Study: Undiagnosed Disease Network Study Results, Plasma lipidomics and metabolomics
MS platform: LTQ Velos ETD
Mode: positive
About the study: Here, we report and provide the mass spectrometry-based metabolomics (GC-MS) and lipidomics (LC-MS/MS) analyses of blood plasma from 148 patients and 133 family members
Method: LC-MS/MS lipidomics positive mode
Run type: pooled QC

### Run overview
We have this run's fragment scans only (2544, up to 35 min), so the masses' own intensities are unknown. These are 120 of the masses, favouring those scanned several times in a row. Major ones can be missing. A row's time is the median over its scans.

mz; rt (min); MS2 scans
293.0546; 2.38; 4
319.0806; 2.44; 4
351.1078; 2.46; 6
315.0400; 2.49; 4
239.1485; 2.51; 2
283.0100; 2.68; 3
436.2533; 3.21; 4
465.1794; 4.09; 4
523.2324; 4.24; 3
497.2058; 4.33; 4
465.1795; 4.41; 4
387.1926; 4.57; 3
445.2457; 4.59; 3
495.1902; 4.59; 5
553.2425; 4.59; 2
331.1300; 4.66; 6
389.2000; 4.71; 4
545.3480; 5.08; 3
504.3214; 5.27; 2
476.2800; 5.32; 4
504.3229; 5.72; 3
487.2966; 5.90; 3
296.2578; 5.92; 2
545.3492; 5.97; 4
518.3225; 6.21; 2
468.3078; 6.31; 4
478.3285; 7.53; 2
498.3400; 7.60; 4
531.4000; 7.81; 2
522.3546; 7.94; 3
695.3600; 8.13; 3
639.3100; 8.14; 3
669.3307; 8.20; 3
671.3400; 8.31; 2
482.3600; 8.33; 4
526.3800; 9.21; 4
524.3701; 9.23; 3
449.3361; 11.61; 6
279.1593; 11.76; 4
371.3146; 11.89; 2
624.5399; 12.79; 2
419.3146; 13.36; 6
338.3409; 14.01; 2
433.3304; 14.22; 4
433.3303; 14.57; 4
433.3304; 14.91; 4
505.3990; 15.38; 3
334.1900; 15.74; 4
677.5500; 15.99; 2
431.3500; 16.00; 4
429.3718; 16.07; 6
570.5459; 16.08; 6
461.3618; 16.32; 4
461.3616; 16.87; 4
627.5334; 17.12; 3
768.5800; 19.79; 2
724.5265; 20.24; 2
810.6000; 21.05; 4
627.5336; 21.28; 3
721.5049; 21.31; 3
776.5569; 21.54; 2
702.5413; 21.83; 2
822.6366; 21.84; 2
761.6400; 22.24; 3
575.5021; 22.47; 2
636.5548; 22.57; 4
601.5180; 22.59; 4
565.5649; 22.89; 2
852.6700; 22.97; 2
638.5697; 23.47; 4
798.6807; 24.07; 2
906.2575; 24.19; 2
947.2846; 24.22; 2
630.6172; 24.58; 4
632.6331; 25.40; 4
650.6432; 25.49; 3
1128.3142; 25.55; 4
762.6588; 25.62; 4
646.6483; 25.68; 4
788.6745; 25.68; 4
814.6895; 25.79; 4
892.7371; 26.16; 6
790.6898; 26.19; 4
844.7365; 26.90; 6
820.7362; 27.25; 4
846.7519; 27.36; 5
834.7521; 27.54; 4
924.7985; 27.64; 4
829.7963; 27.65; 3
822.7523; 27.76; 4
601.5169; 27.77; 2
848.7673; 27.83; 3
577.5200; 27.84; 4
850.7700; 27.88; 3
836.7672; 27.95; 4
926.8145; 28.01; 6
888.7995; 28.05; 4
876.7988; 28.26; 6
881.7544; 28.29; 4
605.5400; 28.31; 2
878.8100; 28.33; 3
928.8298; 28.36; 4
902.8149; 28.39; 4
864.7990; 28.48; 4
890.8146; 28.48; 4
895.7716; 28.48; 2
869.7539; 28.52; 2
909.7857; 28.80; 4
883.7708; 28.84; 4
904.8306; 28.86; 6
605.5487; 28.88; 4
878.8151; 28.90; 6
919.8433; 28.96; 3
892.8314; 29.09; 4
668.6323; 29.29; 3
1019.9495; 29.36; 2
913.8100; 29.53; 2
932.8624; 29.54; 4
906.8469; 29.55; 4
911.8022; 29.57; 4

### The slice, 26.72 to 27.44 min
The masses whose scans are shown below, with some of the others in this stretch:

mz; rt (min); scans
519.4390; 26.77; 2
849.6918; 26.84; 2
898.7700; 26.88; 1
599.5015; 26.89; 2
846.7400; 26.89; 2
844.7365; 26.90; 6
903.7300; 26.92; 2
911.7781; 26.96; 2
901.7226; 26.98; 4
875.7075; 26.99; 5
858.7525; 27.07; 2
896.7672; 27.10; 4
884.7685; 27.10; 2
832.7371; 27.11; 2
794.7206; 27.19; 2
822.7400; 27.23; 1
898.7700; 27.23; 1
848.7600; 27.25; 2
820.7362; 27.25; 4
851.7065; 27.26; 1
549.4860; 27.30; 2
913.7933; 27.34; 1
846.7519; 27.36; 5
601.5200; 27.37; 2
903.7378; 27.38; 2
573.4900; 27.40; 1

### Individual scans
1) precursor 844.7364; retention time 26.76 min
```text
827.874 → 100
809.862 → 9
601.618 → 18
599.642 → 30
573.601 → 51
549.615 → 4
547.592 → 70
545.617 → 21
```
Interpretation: Tentative composition C53H98NO6+.

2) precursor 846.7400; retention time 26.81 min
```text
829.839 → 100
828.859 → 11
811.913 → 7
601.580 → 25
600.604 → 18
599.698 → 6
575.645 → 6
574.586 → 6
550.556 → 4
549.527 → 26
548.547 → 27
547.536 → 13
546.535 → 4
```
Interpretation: Tentative composition C53H98NO6+. The selected precursor is its M+2 isotope peak.

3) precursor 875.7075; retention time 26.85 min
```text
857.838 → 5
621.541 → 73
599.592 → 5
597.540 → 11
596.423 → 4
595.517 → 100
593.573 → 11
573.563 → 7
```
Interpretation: Ion formula C55H96NaO6+; adduct and structure open. A better scan would help confirm this.

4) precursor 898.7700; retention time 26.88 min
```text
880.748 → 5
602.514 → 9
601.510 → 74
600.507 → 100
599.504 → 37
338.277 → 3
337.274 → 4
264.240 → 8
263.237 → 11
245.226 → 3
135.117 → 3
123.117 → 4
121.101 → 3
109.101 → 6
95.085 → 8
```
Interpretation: Tentative composition C57H102NO6+. The selected precursor is its M+2 isotope peak.

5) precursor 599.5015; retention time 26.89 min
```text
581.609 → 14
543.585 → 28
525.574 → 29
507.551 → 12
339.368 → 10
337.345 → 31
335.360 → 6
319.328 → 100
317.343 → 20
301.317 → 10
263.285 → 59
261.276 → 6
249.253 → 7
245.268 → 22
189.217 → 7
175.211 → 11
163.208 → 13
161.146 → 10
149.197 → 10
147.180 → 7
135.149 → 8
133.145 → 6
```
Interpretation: Tentative composition C39H67O4+. Much of the strong signal is not assigned to this ion.

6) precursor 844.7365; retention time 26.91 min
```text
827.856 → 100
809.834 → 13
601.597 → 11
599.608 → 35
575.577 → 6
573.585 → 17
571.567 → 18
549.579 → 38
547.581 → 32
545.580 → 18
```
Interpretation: Tentative composition C53H98NO6+. A better scan would help confirm this.

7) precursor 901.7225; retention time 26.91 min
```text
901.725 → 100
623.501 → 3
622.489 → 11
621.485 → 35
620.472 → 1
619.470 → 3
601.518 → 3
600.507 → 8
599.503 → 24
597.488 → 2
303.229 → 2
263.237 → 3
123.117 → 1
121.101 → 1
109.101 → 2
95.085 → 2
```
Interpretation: Tentative composition C57H98NaO6+.
Fragment ions:
- 901.725: precursor
- 599.503: C39H67O4+
- 597.488: C39H65O4+
- 303.229: C18H32NaO2+
- 263.237: C18H31O+
- 109.101: C8H13+
- 95.085: C7H11+

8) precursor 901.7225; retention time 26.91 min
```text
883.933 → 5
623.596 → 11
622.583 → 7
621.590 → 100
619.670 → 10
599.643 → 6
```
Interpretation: Ion formula C57H98NaO6+; adduct and structure open. A better scan would help confirm this.

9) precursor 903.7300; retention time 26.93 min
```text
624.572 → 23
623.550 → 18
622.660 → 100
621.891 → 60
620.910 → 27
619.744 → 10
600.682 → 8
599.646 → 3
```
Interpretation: Tentative composition C57H98NaO6+.

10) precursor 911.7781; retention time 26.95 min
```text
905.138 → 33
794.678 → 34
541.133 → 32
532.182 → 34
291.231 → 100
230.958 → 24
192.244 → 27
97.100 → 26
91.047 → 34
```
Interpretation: Tentative composition C57H103N2O6+. This ion alone may not settle the call.

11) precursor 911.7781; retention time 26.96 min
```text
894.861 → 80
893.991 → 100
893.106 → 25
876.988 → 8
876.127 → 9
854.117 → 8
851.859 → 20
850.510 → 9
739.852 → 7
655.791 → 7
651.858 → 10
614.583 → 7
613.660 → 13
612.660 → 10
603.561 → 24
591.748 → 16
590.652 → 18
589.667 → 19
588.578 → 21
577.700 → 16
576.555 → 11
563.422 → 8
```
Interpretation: Tentative composition C57H103N2O6+. This ion alone may not settle the call.

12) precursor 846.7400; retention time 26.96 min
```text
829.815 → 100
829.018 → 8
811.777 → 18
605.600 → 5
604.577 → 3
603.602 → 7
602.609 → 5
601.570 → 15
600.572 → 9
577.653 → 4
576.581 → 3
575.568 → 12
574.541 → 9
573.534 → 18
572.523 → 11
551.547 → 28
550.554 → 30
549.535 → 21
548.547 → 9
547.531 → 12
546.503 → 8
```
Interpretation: Tentative composition C53H98NO6+. The selected precursor is its M+2 isotope peak.

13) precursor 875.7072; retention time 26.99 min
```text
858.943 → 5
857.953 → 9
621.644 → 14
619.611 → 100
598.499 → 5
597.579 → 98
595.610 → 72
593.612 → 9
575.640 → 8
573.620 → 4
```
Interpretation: Ion formula C55H96NaO6+; adduct and structure open. A better scan would help confirm this.

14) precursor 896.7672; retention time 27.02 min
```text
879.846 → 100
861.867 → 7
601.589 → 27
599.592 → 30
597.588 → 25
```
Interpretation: Tentative composition C57H102NO6+. Much of the strong signal is not assigned to this ion.

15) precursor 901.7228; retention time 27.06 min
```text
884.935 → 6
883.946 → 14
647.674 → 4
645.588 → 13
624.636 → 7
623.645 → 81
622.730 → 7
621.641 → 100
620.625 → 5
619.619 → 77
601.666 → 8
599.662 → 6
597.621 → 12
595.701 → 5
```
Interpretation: Ion formula C57H98NaO6+; adduct and structure open. A better scan would help confirm this.
Fragment ions:
- 619.619: C45H79+
- 601.666: C43H85+

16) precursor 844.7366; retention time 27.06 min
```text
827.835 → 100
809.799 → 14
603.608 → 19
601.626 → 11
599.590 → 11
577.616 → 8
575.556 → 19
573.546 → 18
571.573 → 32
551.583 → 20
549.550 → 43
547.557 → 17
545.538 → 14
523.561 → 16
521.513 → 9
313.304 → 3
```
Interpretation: Tentative composition C53H98NO6+.

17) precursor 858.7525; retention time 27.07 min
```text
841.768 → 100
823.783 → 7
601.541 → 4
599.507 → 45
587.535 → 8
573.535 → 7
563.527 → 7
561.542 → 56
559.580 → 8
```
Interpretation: Ion formula C54H100NO6+; adduct and structure open.

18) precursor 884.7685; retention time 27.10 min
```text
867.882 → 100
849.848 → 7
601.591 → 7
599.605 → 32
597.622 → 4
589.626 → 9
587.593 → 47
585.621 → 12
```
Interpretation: Tentative composition C56H102NO6+. Much of the strong signal is not assigned to this ion.

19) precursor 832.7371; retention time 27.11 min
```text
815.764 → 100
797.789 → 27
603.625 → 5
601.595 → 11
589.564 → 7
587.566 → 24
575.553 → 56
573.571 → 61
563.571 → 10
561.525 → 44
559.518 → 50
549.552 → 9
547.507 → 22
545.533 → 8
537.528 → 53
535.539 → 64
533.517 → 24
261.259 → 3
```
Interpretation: Tentative composition C52H98NO6+.

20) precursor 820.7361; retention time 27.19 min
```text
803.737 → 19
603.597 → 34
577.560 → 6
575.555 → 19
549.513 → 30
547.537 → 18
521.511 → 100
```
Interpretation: Ion formula C51H98NO6+; adduct and structure open. A better scan would help confirm this.

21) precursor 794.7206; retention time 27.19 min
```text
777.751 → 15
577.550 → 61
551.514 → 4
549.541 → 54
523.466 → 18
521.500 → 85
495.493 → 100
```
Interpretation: Tentative composition C49H96NO6+. Much of the strong signal is not assigned to this ion.

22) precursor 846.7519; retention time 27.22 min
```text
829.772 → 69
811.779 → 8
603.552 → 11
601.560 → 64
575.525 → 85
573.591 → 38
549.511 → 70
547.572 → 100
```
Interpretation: Tentative composition C53H100NO6+. A better scan would help confirm this.

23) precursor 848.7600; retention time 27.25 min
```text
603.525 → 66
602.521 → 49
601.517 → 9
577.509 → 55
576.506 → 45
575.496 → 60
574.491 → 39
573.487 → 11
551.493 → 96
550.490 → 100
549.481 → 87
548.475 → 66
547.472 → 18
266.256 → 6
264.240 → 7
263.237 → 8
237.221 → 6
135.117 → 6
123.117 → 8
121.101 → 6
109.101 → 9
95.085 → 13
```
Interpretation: Ion formula C53H100NO6+; adduct and structure open. The selected precursor is its M+2 isotope peak.

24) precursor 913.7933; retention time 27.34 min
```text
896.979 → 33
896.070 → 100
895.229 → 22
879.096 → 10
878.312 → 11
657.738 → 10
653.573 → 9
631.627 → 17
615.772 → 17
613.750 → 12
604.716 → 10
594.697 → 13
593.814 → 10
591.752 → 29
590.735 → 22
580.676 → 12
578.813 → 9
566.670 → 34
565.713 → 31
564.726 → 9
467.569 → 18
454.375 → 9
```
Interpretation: Tentative composition C57H105N2O6+. This ion alone may not settle the call.

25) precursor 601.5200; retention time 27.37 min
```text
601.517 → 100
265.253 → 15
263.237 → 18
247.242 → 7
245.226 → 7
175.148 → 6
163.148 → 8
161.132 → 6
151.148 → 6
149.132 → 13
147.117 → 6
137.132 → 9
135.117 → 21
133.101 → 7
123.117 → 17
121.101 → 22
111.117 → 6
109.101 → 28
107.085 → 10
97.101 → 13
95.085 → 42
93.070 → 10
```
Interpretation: C39H69O4+; most likely C39H70O5 as [M+H-H2O]+. No structure assigned.
Fragment ions:
- 601.517: precursor
- 265.253: C18H33O+
- 263.237: C18H31O+
- 247.242: C18H31+
- 245.226: C18H29+
- 175.148: C13H19+
- 163.148: C12H19+
- 161.132: C12H17+
- 151.148: C11H19+
- 149.132: C11H17+
- 147.117: C11H15+
- 137.132: C10H17+
- 135.117: C10H15+
- 133.101: C10H13+
- 123.117: C9H15+
- 121.101: C9H13+
- 111.117: C8H15+
- 109.101: C8H13+
- 107.085: C8H11+
- 97.101: C7H13+
- 95.085: C7H11+
- 93.070: C7H9+

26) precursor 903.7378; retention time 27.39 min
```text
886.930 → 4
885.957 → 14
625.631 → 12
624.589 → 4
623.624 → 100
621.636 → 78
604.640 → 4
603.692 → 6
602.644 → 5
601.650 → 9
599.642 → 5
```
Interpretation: Ion formula C57H100NaO6+; adduct and structure open. A better scan would help confirm this.

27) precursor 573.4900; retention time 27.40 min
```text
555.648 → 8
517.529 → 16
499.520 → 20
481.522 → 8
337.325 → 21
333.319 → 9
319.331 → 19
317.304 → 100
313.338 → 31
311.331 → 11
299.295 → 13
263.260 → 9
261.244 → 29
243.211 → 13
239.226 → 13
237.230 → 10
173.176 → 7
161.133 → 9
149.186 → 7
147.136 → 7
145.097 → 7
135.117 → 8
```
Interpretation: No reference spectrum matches. Formula: undetermined. Small ions: 173.176 C8H21N4+, 161.133 C12H17+, 145.097 C6H13N2O2+, 135.117 C10H15+.

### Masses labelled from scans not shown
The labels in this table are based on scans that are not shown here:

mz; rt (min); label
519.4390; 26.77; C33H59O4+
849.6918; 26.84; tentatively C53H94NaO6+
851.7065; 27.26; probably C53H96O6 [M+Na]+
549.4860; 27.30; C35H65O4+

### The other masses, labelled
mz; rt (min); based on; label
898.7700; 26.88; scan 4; perhaps an isotope peak of C57H102NO6+
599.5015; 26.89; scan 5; tentatively C39H67O4+ (the spectrum may be mixed)
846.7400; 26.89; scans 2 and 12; perhaps an isotope peak of C53H98NO6+
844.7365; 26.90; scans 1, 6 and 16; tentatively C53H98NO6+
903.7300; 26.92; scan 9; perhaps an isotope peak of C57H98NaO6+
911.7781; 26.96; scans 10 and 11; tentatively C57H103N2O6+
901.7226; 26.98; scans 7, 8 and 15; tentatively C57H98NaO6+
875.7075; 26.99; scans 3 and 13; probably C55H96NaO6+
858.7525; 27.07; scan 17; probably C54H100NO6+
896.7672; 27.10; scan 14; tentatively C57H102NO6+ (the spectrum may be mixed)
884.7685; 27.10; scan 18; tentatively C56H102NO6+ (the spectrum may be mixed)
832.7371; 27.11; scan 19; tentatively C52H98NO6+
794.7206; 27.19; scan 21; tentatively C49H96NO6+ (the spectrum may be mixed)
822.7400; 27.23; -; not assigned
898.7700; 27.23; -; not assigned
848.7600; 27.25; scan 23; perhaps an isotope peak of C53H100NO6+
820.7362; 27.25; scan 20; probably C51H98NO6+
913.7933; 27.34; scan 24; tentatively C57H105N2O6+
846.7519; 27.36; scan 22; tentatively C53H100NO6+
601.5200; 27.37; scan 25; probably C39H70O5 [M+H-H2O]+
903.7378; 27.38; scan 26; probably C57H100NaO6+
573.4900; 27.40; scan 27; not assigned